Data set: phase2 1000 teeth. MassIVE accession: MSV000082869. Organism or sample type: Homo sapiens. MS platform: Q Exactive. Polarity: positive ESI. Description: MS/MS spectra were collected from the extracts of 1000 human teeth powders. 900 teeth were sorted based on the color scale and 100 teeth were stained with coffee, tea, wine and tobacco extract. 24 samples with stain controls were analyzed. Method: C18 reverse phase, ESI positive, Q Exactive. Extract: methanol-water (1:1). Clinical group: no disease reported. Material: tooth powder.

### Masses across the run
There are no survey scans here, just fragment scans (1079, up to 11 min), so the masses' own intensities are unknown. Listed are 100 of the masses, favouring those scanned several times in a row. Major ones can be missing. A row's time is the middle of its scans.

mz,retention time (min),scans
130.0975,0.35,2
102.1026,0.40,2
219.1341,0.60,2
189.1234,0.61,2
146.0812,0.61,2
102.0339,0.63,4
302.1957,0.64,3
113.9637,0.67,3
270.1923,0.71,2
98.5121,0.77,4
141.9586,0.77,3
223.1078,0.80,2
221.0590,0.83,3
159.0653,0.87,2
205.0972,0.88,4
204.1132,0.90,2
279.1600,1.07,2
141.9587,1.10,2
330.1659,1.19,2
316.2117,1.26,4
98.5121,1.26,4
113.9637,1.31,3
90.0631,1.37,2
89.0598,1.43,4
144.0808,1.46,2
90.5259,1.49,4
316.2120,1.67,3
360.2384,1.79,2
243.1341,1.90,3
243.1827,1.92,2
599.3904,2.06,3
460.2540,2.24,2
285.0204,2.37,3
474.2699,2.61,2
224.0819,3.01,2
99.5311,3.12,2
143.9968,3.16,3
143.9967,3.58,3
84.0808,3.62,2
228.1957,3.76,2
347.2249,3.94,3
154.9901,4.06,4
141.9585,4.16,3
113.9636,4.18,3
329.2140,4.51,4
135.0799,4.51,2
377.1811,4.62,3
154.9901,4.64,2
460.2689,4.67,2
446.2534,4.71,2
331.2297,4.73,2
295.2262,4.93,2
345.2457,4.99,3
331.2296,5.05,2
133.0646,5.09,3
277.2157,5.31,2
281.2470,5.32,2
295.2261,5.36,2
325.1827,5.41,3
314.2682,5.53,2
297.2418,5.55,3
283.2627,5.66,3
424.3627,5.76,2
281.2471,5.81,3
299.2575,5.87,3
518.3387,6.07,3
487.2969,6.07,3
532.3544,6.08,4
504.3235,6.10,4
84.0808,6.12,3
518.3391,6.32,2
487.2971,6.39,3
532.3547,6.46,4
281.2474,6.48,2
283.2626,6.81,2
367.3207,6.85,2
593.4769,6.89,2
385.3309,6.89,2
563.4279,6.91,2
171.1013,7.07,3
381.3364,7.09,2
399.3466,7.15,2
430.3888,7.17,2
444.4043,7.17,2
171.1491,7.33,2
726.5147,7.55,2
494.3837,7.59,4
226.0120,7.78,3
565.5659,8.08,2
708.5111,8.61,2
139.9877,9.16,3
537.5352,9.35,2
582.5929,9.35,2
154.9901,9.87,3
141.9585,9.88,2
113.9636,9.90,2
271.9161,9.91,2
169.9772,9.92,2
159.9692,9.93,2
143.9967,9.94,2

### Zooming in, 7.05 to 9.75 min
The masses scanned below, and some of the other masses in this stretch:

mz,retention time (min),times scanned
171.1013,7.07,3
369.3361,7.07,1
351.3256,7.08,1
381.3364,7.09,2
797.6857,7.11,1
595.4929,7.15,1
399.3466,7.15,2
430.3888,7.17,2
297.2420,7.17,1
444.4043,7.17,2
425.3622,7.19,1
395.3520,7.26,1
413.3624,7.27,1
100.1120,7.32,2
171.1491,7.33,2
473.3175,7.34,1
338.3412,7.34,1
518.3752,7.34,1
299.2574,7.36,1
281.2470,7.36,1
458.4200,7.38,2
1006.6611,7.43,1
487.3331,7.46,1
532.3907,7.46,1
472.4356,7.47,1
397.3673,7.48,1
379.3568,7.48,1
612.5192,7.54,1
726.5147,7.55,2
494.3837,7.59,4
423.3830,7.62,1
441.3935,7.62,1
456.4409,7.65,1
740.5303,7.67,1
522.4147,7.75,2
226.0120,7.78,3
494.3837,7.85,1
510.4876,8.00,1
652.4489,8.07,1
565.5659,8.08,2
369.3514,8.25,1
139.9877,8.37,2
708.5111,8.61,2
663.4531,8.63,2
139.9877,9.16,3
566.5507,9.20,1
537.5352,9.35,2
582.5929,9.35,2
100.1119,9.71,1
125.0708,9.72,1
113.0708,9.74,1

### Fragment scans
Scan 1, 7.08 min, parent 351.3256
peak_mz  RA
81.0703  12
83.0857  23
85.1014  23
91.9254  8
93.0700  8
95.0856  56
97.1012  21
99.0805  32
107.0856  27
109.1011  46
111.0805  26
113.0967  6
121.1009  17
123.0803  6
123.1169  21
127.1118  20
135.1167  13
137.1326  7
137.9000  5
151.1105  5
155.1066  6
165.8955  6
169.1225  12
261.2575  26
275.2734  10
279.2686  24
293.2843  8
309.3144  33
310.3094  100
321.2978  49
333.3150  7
The ion is C23H43O2+.
Assigned peaks: m/z 333.3150 C23H41O+ (loss of H2O); m/z 309.3144 C21H41O+ (loss of C2H2O); m/z 293.2843 C20H37O+ (loss of C3H6O); m/z 279.2686 C19H35O+ (loss of C4H8O); m/z 275.2734 C20H35+ (loss of C3H8O2); m/z 261.2575 C19H33+ (loss of C4H10O2); m/z 169.1225 C10H17O2+ (loss of C13H26); m/z 155.1066 C9H15O2+ (loss of C14H28); m/z 137.1326 C10H17+; m/z 135.1167 C10H15+; m/z 127.1118 C8H15O+; m/z 123.1169 C9H15+; m/z 123.0803 C8H11O+; m/z 121.1009 C9H13+; m/z 113.0967 C7H13O+; m/z 111.0805 C7H11O+; m/z 109.1011 C8H13+; m/z 107.0856 C8H11+; m/z 99.0805 C6H11O+; m/z 97.1012 C7H13+; m/z 95.0856 C7H11+; m/z 93.0700 C7H9+; m/z 85.1014 C6H13+; m/z 83.0857 C6H11+; m/z 81.0703 C6H9+

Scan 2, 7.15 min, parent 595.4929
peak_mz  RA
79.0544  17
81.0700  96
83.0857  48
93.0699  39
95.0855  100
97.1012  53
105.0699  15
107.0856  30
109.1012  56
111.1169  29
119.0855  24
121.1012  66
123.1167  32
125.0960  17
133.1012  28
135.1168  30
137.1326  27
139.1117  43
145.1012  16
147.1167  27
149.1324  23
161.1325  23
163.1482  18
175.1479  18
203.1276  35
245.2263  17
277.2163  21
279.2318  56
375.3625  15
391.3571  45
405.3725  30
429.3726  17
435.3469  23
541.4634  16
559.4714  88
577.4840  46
The ion is C36H67O6+.
Assigned peaks: m/z 577.4840 C36H65O5+ (loss of H2O); m/z 559.4714 C36H63O4+ (loss of 2 H2O); m/z 541.4634 C36H61O3+ (loss of 3 H2O); m/z 435.3469 C27H47O4+ (loss of C9H20O2); m/z 405.3725 C27H49O2+ (loss of C9H18O4); m/z 391.3571 C26H47O2+; m/z 375.3625 C26H47O+; m/z 279.2318 C18H31O2+; m/z 277.2163 C18H29O2+; m/z 245.2263 C18H29+; m/z 203.1276 C10H19O4+; m/z 175.1479 C13H19+; m/z 163.1482 C12H19+; m/z 161.1325 C12H17+; m/z 149.1324 C11H17+; m/z 147.1167 C11H15+; m/z 145.1012 C11H13+; m/z 139.1117 C9H15O+; m/z 137.1326 C10H17+; m/z 135.1168 C10H15+; m/z 133.1012 C10H13+; m/z 125.0960 C8H13O+; m/z 123.1167 C9H15+; m/z 121.1012 C9H13+; m/z 119.0855 C9H11+; m/z 111.1169 C8H15+; m/z 109.1012 C8H13+; m/z 107.0856 C8H11+; m/z 105.0699 C8H9+; m/z 97.1012 C7H13+; m/z 95.0855 C7H11+; m/z 93.0699 C7H9+; m/z 83.0857 C6H11+; m/z 81.0700 C6H9+; m/z 79.0544 C6H7+

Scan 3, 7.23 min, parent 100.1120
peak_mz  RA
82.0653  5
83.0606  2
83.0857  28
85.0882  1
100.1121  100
The ion is C6H14N+.
Assigned peaks: m/z 100.1121 C6H14N+ precursor; m/z 83.0857 C6H11+ (loss of NH3)

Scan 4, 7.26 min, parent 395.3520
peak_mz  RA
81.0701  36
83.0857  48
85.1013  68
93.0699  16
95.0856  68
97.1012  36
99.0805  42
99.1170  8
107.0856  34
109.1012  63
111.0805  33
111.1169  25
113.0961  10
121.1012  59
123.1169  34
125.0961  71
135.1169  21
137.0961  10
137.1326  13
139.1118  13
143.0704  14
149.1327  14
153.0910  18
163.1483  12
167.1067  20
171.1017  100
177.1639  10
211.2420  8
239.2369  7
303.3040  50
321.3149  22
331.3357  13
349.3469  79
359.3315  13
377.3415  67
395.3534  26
The ion is C25H47O3+.
Assigned peaks: m/z 395.3534 C25H47O3+ precursor; m/z 377.3415 C25H45O2+ (loss of H2O); m/z 359.3315 C25H43O+ (loss of 2 H2O); m/z 349.3469 C24H45O+ (loss of CH2O2); m/z 331.3357 C24H43+ (loss of CH2O2 + H2O); m/z 321.3149 C22H41O+ (loss of C3H6O2); m/z 303.3040 C22H39+ (loss of C3H8O3); m/z 239.2369 C16H31O+ (loss of C9H16O2); m/z 211.2420 C15H31+ (loss of C10H16O3); m/z 177.1639 C13H21+; m/z 171.1017 C9H15O3+; m/z 167.1067 C10H15O2+; m/z 163.1483 C12H19+; m/z 153.0910 C9H13O2+; m/z 149.1327 C11H17+; m/z 143.0704 C7H11O3+; m/z 139.1118 C9H15O+; m/z 137.1326 C10H17+; m/z 137.0961 C9H13O+; m/z 135.1169 C10H15+; m/z 125.0961 C8H13O+; m/z 123.1169 C9H15+; m/z 121.1012 C9H13+; m/z 113.0961 C7H13O+; m/z 111.1169 C8H15+; m/z 111.0805 C7H11O+; m/z 109.1012 C8H13+; m/z 107.0856 C8H11+; m/z 99.1170 C7H15+; m/z 99.0805 C6H11O+; m/z 97.1012 C7H13+; m/z 95.0856 C7H11+; m/z 93.0699 C7H9+; m/z 85.1013 C6H13+; m/z 83.0857 C6H11+; m/z 81.0701 C6H9+

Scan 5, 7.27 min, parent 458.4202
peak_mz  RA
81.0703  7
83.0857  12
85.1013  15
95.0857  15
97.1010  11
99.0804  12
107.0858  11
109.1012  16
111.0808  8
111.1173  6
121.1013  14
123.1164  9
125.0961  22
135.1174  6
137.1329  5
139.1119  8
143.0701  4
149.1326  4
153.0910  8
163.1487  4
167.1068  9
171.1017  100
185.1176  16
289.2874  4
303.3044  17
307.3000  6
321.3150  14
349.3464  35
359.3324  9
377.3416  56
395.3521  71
Ion C27H56NO4+, likely [M+NH4]+ of C27H52O4; structure open.
Assigned peaks: m/z 395.3521 C25H47O3+; m/z 377.3416 C25H45O2+; m/z 359.3324 C25H43O+; m/z 349.3464 C24H45O+; m/z 185.1176 C10H17O3+; m/z 171.1017 C9H15O3+; m/z 167.1068 C10H15O2+; m/z 163.1487 C12H19+; m/z 153.0910 C9H13O2+; m/z 143.0701 C7H11O3+; m/z 139.1119 C9H15O+; m/z 137.1329 C10H17+; m/z 135.1174 C10H15+; m/z 125.0961 C8H13O+; m/z 123.1164 C9H15+; m/z 121.1013 C9H13+; m/z 111.1173 C8H15+; m/z 111.0808 C7H11O+; m/z 109.1012 C8H13+; m/z 107.0858 C8H11+; m/z 99.0804 C6H11O+; m/z 97.1010 C7H13+; m/z 95.0857 C7H11+; m/z 85.1013 C6H13+; m/z 83.0857 C6H11+; m/z 81.0703 C6H9+

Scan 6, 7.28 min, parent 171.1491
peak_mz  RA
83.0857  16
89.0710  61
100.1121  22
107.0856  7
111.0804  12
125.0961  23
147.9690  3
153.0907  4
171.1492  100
Ion C9H19N2O+, likely [M+H]+ of C9H18N2O; structure open.
Assigned peaks: m/z 171.1492 C9H19N2O+ precursor; m/z 125.0961 C8H13O+ (loss of CH6N2); m/z 111.0804 C7H11O+ (loss of C2H8N2); m/z 107.0856 C8H11+; m/z 100.1121 C6H14N+ (loss of C3H5NO); m/z 89.0710 C3H9N2O+ (loss of C6H10); m/z 83.0857 C6H11+ (loss of C3H8N2O)
Structure candidates for C9H18N2O [M+H]+, most likely first: 1-Cyclohexyl-3-ethylurea, CCNC(=O)NC1CCCCC1 (23%); 2-amino-N-cyclohexylpropanamide, CC(N)C(=O)NC1CCCCC1 (7%); other (70%)

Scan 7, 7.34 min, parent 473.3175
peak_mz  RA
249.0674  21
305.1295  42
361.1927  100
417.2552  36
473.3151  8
Ion C29H46O3P+, likely [M+H]+ of C29H45O3P; structure open. Class: Benzene and substituted derivatives.
Assigned peaks: m/z 473.3151 C29H46O3P+ precursor; m/z 417.2552 C25H38O3P+ (loss of C4H8); m/z 361.1927 C21H30O3P+ (loss of C8H16); m/z 305.1295 C17H22O3P+ (loss of C12H24); m/z 249.0674 C13H14O3P+
Structure candidates for C29H45O3P [M+H]+, most likely first: CC(C)(C)c1ccc(OP(C)(=O)Oc2ccc(C(C)(C)C)cc2C(C)(C)C)c(C(C)(C)C)c1 (25%); bis(2,4-ditert-butylphenyl) methyl phosphite, COP(Oc1ccc(C(C)(C)C)cc1C(C)(C)C)Oc1ccc(C(C)(C)C)cc1C(C)(C)C (14%); Cc1cc(C(C)(C)C)c(OP(O)Oc2ccc(C(C)(C)C)cc2C(C)(C)C)c(C(C)(C)C)c1 (11%); other (50%)

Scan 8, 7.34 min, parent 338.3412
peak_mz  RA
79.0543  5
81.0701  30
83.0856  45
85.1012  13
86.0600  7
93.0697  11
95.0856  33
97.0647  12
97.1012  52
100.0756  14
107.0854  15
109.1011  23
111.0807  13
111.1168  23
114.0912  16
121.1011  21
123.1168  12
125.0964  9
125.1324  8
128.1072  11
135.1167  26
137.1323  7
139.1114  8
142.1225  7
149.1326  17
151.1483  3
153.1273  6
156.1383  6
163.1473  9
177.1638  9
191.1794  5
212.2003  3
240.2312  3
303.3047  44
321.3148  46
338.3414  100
Ion C22H44NO+, likely [M+H]+ of C22H43NO; structure open. Class: Fatty Acyls.
Assigned peaks: m/z 338.3414 C22H44NO+ precursor; m/z 321.3148 C22H41O+ (loss of NH3); m/z 303.3047 C22H39+ (loss of H2O + NH3); m/z 240.2312 C15H30NO+ (loss of C7H14); m/z 212.2003 C13H26NO+ (loss of C9H18); m/z 177.1638 C13H21+; m/z 163.1473 C12H19+; m/z 156.1383 C9H18NO+ (loss of C13H26); m/z 153.1273 C10H17O+ (loss of C12H27N); m/z 151.1483 C11H19+ (loss of C11H25NO); m/z 149.1326 C11H17+; m/z 142.1225 C8H16NO+ (loss of C14H28); m/z 139.1114 C9H15O+ (loss of C13H29N); m/z 137.1323 C10H17+; m/z 135.1167 C10H15+; m/z 128.1072 C7H14NO+; m/z 125.1324 C9H17+; m/z 125.0964 C8H13O+; m/z 123.1168 C9H15+; m/z 121.1011 C9H13+; m/z 114.0912 C6H12NO+; m/z 111.1168 C8H15+; m/z 111.0807 C7H11O+; m/z 109.1011 C8H13+; m/z 107.0854 C8H11+; m/z 100.0756 C5H10NO+; m/z 97.1012 C7H13+; m/z 97.0647 C6H9O+; m/z 95.0856 C7H11+; m/z 93.0697 C7H9+; m/z 86.0600 C4H8NO+; m/z 85.1012 C6H13+; m/z 83.0856 C6H11+; m/z 81.0701 C6H9+; m/z 79.0543 C6H7+

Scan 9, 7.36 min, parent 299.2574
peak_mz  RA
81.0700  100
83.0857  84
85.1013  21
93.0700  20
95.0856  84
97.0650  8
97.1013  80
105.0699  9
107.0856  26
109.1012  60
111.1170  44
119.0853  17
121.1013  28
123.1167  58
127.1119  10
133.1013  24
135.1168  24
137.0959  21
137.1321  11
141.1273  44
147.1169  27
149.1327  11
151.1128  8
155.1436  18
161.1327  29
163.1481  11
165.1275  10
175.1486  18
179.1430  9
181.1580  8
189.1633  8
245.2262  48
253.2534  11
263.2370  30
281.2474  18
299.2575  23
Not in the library, but it fragments like FA 18:2 offset by +18.0106 = +H2O. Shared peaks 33, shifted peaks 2. Ion formula C18H35O3+. Likely change: water added: a hydrated form, or a less dehydrated ion of the same compound. The link is tentative.
Assigned peaks: m/z 299.2575 C18H35O3+ precursor; m/z 281.2474 C18H33O2+ (loss of H2O); m/z 263.2370 C18H31O+ (loss of 2 H2O); m/z 245.2262 C18H29+ (loss of 3 H2O); m/z 181.1580 C12H21O+ (loss of C6H14O2); m/z 163.1481 C12H19+; m/z 161.1327 C12H17+; m/z 155.1436 C10H19O+ (loss of C8H16O2); m/z 149.1327 C11H17+; m/z 147.1169 C11H15+; m/z 141.1273 C9H17O+ (loss of C9H18O2); m/z 137.1321 C10H17+ (loss of C8H18O3); m/z 137.0959 C9H13O+; m/z 135.1168 C10H15+; m/z 133.1013 C10H13+; m/z 127.1119 C8H15O+ (loss of C10H20O2); m/z 123.1167 C9H15+ (loss of C9H20O3); m/z 121.1013 C9H13+; m/z 119.0853 C9H11+; m/z 111.1170 C8H15+ (loss of C10H20O3); m/z 109.1012 C8H13+ (loss of C10H22O3); m/z 107.0856 C8H11+; m/z 105.0699 C8H9+; m/z 97.1013 C7H13+; m/z 95.0856 C7H11+; m/z 93.0700 C7H9+; m/z 85.1013 C6H13+; m/z 83.0857 C6H11+; m/z 81.0700 C6H9+

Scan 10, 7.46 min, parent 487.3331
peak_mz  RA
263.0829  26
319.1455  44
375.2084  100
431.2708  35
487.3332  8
Ion C30H48O3P+, likely [M+H]+ of C30H47O3P; structure open. Class: Benzene and substituted derivatives.
Assigned peaks: m/z 487.3332 C30H48O3P+ precursor; m/z 431.2708 C26H40O3P+ (loss of C4H8); m/z 375.2084 C22H32O3P+ (loss of C8H16); m/z 319.1455 C18H24O3P+ (loss of C12H24); m/z 263.0829 C14H16O3P+
Structure candidates for C30H47O3P [M+H]+, most likely first: CCP(=O)(Oc1ccc(C(C)(C)C)cc1C(C)(C)C)Oc1ccc(C(C)(C)C)cc1C(C)(C)C (in silico) (8%); bis(2,4-ditert-butyl-6-methylphenyl) hydrogen phosphite, Cc1cc(C(C)(C)C)cc(C(C)(C)C)c1OP(O)Oc1c(C)cc(C(C)(C)C)cc1C(C)(C)C (6%); bis(2,4-ditert-butylphenyl) ethyl phosphite, CCOP(Oc1ccc(C(C)(C)C)cc1C(C)(C)C)Oc1ccc(C(C)(C)C)cc1C(C)(C)C (4%); bis(2,6-ditert-butyl-4-methylphenyl) hydrogen phosphite, Cc1cc(C(C)(C)C)c(OP(O)Oc2c(C(C)(C)C)cc(C)cc2C(C)(C)C)c(C(C)(C)C)c1 (4%); other (78%)

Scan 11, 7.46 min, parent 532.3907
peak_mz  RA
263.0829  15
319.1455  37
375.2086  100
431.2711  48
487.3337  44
The ion is C32H55NO3P+. Class: Benzene and substituted derivatives.
Assigned peaks: m/z 487.3337 C30H48O3P+ (loss of C2H7N); m/z 431.2711 C26H40O3P+ (loss of C6H15N); m/z 375.2086 C22H32O3P+ (loss of C10H23N); m/z 319.1455 C18H24O3P+; m/z 263.0829 C14H16O3P+

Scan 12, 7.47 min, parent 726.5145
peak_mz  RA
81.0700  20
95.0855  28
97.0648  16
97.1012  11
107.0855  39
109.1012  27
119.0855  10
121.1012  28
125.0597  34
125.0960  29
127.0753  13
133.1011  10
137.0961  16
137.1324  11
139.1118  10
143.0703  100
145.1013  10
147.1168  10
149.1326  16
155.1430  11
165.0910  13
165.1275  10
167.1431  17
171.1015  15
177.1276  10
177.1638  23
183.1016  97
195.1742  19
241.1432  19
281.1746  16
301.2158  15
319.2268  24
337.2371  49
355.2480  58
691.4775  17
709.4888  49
The ion is C40H72NO10+.
Assigned peaks: m/z 709.4888 C40H69O10+ (loss of NH3); m/z 691.4775 C40H67O9+ (loss of H2O + NH3); m/z 355.2480 C20H35O5+; m/z 337.2371 C20H33O4+; m/z 319.2268 C20H31O3+; m/z 301.2158 C20H29O2+; m/z 281.1746 C16H25O4+; m/z 241.1432 C13H21O4+; m/z 195.1742 C13H23O+; m/z 183.1016 C10H15O3+; m/z 177.1638 C13H21+; m/z 177.1276 C12H17O+; m/z 171.1015 C9H15O3+; m/z 167.1431 C11H19O+; m/z 165.1275 C11H17O+; m/z 165.0910 C10H13O2+; m/z 155.1430 C10H19O+; m/z 149.1326 C11H17+; m/z 147.1168 C11H15+; m/z 145.1013 C11H13+; m/z 143.0703 C7H11O3+; m/z 139.1118 C9H15O+; m/z 137.1324 C10H17+; m/z 137.0961 C9H13O+; m/z 133.1011 C10H13+; m/z 127.0753 C7H11O2+; m/z 125.0960 C8H13O+; m/z 125.0597 C7H9O2+; m/z 121.1012 C9H13+; m/z 119.0855 C9H11+; m/z 109.1012 C8H13+; m/z 107.0855 C8H11+; m/z 97.1012 C7H13+; m/z 97.0648 C6H9O+; m/z 95.0855 C7H11+; m/z 81.0700 C6H9+

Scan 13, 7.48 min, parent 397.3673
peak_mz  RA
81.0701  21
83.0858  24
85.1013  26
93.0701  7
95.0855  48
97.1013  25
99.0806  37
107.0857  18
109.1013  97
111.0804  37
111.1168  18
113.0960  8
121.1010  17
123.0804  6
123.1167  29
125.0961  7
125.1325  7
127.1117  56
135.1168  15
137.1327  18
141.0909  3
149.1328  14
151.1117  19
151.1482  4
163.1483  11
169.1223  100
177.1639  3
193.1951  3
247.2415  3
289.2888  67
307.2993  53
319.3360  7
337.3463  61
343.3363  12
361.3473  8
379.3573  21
The ion is C25H49O3+.
Assigned peaks: m/z 379.3573 C25H47O2+ (loss of H2O); m/z 361.3473 C25H45O+ (loss of 2 H2O); m/z 343.3363 C25H43+ (loss of 3 H2O); m/z 337.3463 C23H45O+ (loss of C2H4O2); m/z 319.3360 C23H43+ (loss of C2H6O3); m/z 307.2993 C21H39O+ (loss of C4H10O2); m/z 169.1223 C10H17O2+; m/z 163.1483 C12H19+; m/z 151.1117 C10H15O+; m/z 149.1328 C11H17+; m/z 137.1327 C10H17+; m/z 135.1168 C10H15+; m/z 127.1117 C8H15O+; m/z 125.1325 C9H17+; m/z 125.0961 C8H13O+; m/z 123.1167 C9H15+; m/z 123.0804 C8H11O+; m/z 121.1010 C9H13+; m/z 113.0960 C7H13O+; m/z 111.1168 C8H15+; m/z 111.0804 C7H11O+; m/z 109.1013 C8H13+; m/z 107.0857 C8H11+; m/z 99.0806 C6H11O+; m/z 97.1013 C7H13+; m/z 95.0855 C7H11+; m/z 93.0701 C7H9+; m/z 85.1013 C6H13+; m/z 83.0858 C6H11+; m/z 81.0701 C6H9+

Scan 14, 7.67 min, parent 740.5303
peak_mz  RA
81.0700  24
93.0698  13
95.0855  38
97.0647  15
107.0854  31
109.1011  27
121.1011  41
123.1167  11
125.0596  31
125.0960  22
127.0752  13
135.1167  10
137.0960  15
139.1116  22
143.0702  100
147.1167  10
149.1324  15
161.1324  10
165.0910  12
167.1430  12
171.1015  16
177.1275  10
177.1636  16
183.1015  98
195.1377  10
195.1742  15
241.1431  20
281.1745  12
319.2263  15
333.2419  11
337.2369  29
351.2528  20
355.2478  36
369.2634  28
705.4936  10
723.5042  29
Ion C41H74NO10+, likely [M+NH4]+ of C41H70O10; structure open.
Assigned peaks: m/z 723.5042 C41H71O10+ (loss of NH3); m/z 705.4936 C41H69O9+ (loss of H2O + NH3); m/z 369.2634 C21H37O5+; m/z 355.2478 C20H35O5+; m/z 351.2528 C21H35O4+; m/z 337.2369 C20H33O4+; m/z 333.2419 C21H33O3+; m/z 319.2263 C20H31O3+; m/z 281.1745 C16H25O4+; m/z 241.1431 C13H21O4+; m/z 195.1742 C13H23O+; m/z 195.1377 C12H19O2+; m/z 183.1015 C10H15O3+; m/z 177.1636 C13H21+; m/z 177.1275 C12H17O+; m/z 171.1015 C9H15O3+; m/z 167.1430 C11H19O+; m/z 165.0910 C10H13O2+; m/z 161.1324 C12H17+; m/z 149.1324 C11H17+; m/z 147.1167 C11H15+; m/z 143.0702 C7H11O3+; m/z 139.1116 C9H15O+; m/z 137.0960 C9H13O+; m/z 135.1167 C10H15+; m/z 127.0752 C7H11O2+; m/z 125.0960 C8H13O+; m/z 125.0596 C7H9O2+; m/z 123.1167 C9H15+; m/z 121.1011 C9H13+; m/z 109.1011 C8H13+; m/z 107.0854 C8H11+; m/z 97.0647 C6H9O+; m/z 95.0855 C7H11+; m/z 93.0698 C7H9+; m/z 81.0700 C6H9+

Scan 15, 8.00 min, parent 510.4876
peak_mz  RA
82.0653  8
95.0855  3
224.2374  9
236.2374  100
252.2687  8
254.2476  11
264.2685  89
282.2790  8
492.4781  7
ceramide; Cer 32:1;O2; C32H63NO3; [M+H]+.
Assigned peaks: m/z 492.4781 C32H62NO2+ (loss of H2O); m/z 282.2790 C18H36NO+; m/z 264.2685 C18H34N+; m/z 254.2476 C16H32NO+; m/z 252.2687 C17H34N+; m/z 236.2374 C16H30N+; m/z 224.2374 C15H30N+; m/z 82.0653 C5H8N+

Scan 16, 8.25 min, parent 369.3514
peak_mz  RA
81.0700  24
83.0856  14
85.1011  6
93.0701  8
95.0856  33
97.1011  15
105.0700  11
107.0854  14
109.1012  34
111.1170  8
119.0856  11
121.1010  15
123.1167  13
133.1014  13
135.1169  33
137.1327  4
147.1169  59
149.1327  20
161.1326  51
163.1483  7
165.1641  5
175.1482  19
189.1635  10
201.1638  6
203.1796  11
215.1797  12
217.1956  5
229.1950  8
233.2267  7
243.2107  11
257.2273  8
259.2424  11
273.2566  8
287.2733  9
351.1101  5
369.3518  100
The ion is C27H45+.
Assigned peaks: m/z 369.3518 C27H45+ precursor; m/z 287.2733 C21H35+ (loss of C6H10); m/z 273.2566 C20H33+ (loss of C7H12); m/z 259.2424 C19H31+ (loss of C8H14); m/z 257.2273 C19H29+ (loss of C8H16); m/z 243.2107 C18H27+ (loss of C9H18); m/z 233.2267 C17H29+ (loss of C10H16); m/z 229.1950 C17H25+ (loss of C10H20); m/z 217.1956 C16H25+ (loss of C11H20); m/z 215.1797 C16H23+ (loss of C11H22); m/z 203.1796 C15H23+ (loss of C12H22); m/z 201.1638 C15H21+ (loss of C12H24); m/z 189.1635 C14H21+ (loss of C13H24); m/z 175.1482 C13H19+ (loss of C14H26); m/z 165.1641 C12H21+; m/z 163.1483 C12H19+; m/z 161.1326 C12H17+; m/z 149.1327 C11H17+; m/z 147.1169 C11H15+; m/z 137.1327 C10H17+; m/z 135.1169 C10H15+; m/z 133.1014 C10H13+; m/z 123.1167 C9H15+; m/z 121.1010 C9H13+; m/z 119.0856 C9H11+; m/z 111.1170 C8H15+; m/z 109.1012 C8H13+; m/z 107.0854 C8H11+; m/z 105.0700 C8H9+; m/z 97.1011 C7H13+; m/z 95.0856 C7H11+; m/z 93.0701 C7H9+; m/z 85.1011 C6H13+; m/z 83.0856 C6H11+; m/z 81.0700 C6H9+

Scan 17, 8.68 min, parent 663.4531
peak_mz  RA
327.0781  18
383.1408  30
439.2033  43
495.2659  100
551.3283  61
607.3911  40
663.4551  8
Tris(2,4-di-tert-butylphenyl)phosphate, C42H63O4P, [M+H]+, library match (level 2). SMILES CC(C)(C)c1ccc(OP(=O)(Oc2ccc(C(C)(C)C)cc2C(C)(C)C)Oc2ccc(C(C)(C)C)cc2C(C)(C)C)c(C(C)(C)C)c1. Compound class: Organic phosphoric acids and derivatives.
Assigned peaks: m/z 663.4551 C42H64O4P+ precursor; m/z 607.3911 C38H56O4P+ (loss of C4H8); m/z 551.3283 C34H48O4P+ (loss of C8H16); m/z 495.2659 C30H40O4P+ (loss of C12H24); m/z 439.2033 C26H32O4P+; m/z 383.1408 C22H24O4P+

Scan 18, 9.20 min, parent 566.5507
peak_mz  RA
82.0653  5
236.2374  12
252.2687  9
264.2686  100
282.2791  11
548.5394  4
The fragments point to ceramide: Cer 18:1;O2/18:0, C36H71NO3, [M+H]+.
Assigned peaks: m/z 548.5394 C36H70NO2+ (loss of H2O); m/z 282.2791 C18H36NO+; m/z 264.2686 C18H34N+; m/z 252.2687 C17H34N+; m/z 236.2374 C16H30N+; m/z 82.0653 C5H8N+

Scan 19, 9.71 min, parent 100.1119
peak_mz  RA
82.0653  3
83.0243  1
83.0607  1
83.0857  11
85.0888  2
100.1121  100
The ion is C6H14N+.
Assigned peaks: m/z 100.1121 C6H14N+ precursor; m/z 83.0857 C6H11+ (loss of NH3)

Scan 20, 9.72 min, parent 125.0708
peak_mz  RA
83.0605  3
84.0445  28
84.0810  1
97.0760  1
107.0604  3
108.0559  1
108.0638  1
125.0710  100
The ion is C6H9N2O+.
Assigned peaks: m/z 125.0710 C6H9N2O+ precursor; m/z 107.0604 C6H7N2+ (loss of H2O); m/z 97.0760 C5H9N2+ (loss of CO); m/z 84.0445 C4H6NO+ (loss of C2H3N); m/z 83.0605 C4H7N2+ (loss of C2H2O)

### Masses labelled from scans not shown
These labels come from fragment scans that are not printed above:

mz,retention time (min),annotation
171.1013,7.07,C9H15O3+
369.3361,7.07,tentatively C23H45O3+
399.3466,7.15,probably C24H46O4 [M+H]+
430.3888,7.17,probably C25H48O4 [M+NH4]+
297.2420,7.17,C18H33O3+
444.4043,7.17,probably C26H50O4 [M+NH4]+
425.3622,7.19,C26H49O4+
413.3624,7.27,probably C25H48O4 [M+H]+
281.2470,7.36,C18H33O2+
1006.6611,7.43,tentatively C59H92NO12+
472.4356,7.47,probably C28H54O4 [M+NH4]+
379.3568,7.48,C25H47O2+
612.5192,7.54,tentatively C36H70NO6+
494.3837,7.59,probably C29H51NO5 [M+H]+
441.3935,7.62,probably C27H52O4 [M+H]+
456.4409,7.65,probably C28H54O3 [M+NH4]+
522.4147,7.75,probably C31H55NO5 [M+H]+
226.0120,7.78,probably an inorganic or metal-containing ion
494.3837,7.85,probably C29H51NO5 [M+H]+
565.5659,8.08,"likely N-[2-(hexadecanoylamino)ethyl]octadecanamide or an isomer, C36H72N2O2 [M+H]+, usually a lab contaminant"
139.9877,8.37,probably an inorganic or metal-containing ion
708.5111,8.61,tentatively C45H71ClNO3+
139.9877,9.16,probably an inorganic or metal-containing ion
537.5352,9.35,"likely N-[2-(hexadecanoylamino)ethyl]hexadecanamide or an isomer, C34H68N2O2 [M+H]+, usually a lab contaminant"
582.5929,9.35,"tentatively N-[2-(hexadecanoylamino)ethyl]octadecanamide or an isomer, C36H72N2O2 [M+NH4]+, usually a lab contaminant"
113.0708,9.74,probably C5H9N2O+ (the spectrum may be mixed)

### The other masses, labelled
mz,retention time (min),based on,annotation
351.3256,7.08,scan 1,C23H43O2+
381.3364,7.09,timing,probably [M+H-H2O]+ of the molecule that gives 399.3466 (C24H46O4)
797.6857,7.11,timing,probably [2M+H]+ of the molecule that gives 399.3466 (C24H46O4)
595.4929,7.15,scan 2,C36H67O6+
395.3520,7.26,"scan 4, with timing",probably [M+H-H2O]+ of the molecule that gives 413.3624 (C25H48O4)
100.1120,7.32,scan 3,C6H14N+
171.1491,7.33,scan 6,probably C9H18N2O [M+H]+
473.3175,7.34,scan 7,probably C29H45O3P [M+H]+
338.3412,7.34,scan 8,probably C22H43NO [M+H]+
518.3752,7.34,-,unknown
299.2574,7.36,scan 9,C18H35O3+
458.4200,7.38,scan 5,probably C27H52O4 [M+NH4]+
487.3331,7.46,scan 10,probably C30H47O3P [M+H]+
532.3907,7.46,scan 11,C32H55NO3P+
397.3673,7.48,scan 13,C25H49O3+
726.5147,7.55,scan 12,C40H72NO10+
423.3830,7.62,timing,probably [M+H-H2O]+ of the molecule that gives 441.3935 (C27H52O4)
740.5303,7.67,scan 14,probably C41H70O10 [M+NH4]+
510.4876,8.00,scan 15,"Cer 32:1;O2, C32H63NO3 [M+H]+"
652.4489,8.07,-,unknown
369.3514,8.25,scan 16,C27H45+
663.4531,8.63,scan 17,"putatively Tris(2,4-di-tert-butylphenyl)phosphate, C42H63O4P [M+H]+, usually a lab contaminant"
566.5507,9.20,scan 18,"Cer 18:1;O2/18:0, C36H71NO3 [M+H]+"
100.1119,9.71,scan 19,C6H14N+
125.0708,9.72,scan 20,C6H9N2O+

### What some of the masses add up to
- At 7.15 min, 3 masses probably come from one molecule, C24H46O4: 399.3466 [M+H]+, 381.3364 [M+H-H2O]+ and 797.6857 [2M+H]+.
- At 7.27 min, 2 masses probably come from one molecule, C25H48O4: 413.3624 [M+H]+ and 395.3520 [M+H-H2O]+.
- At 7.62 min, 2 masses probably come from one molecule, C27H52O4: 441.3935 [M+H]+ and 423.3830 [M+H-H2O]+.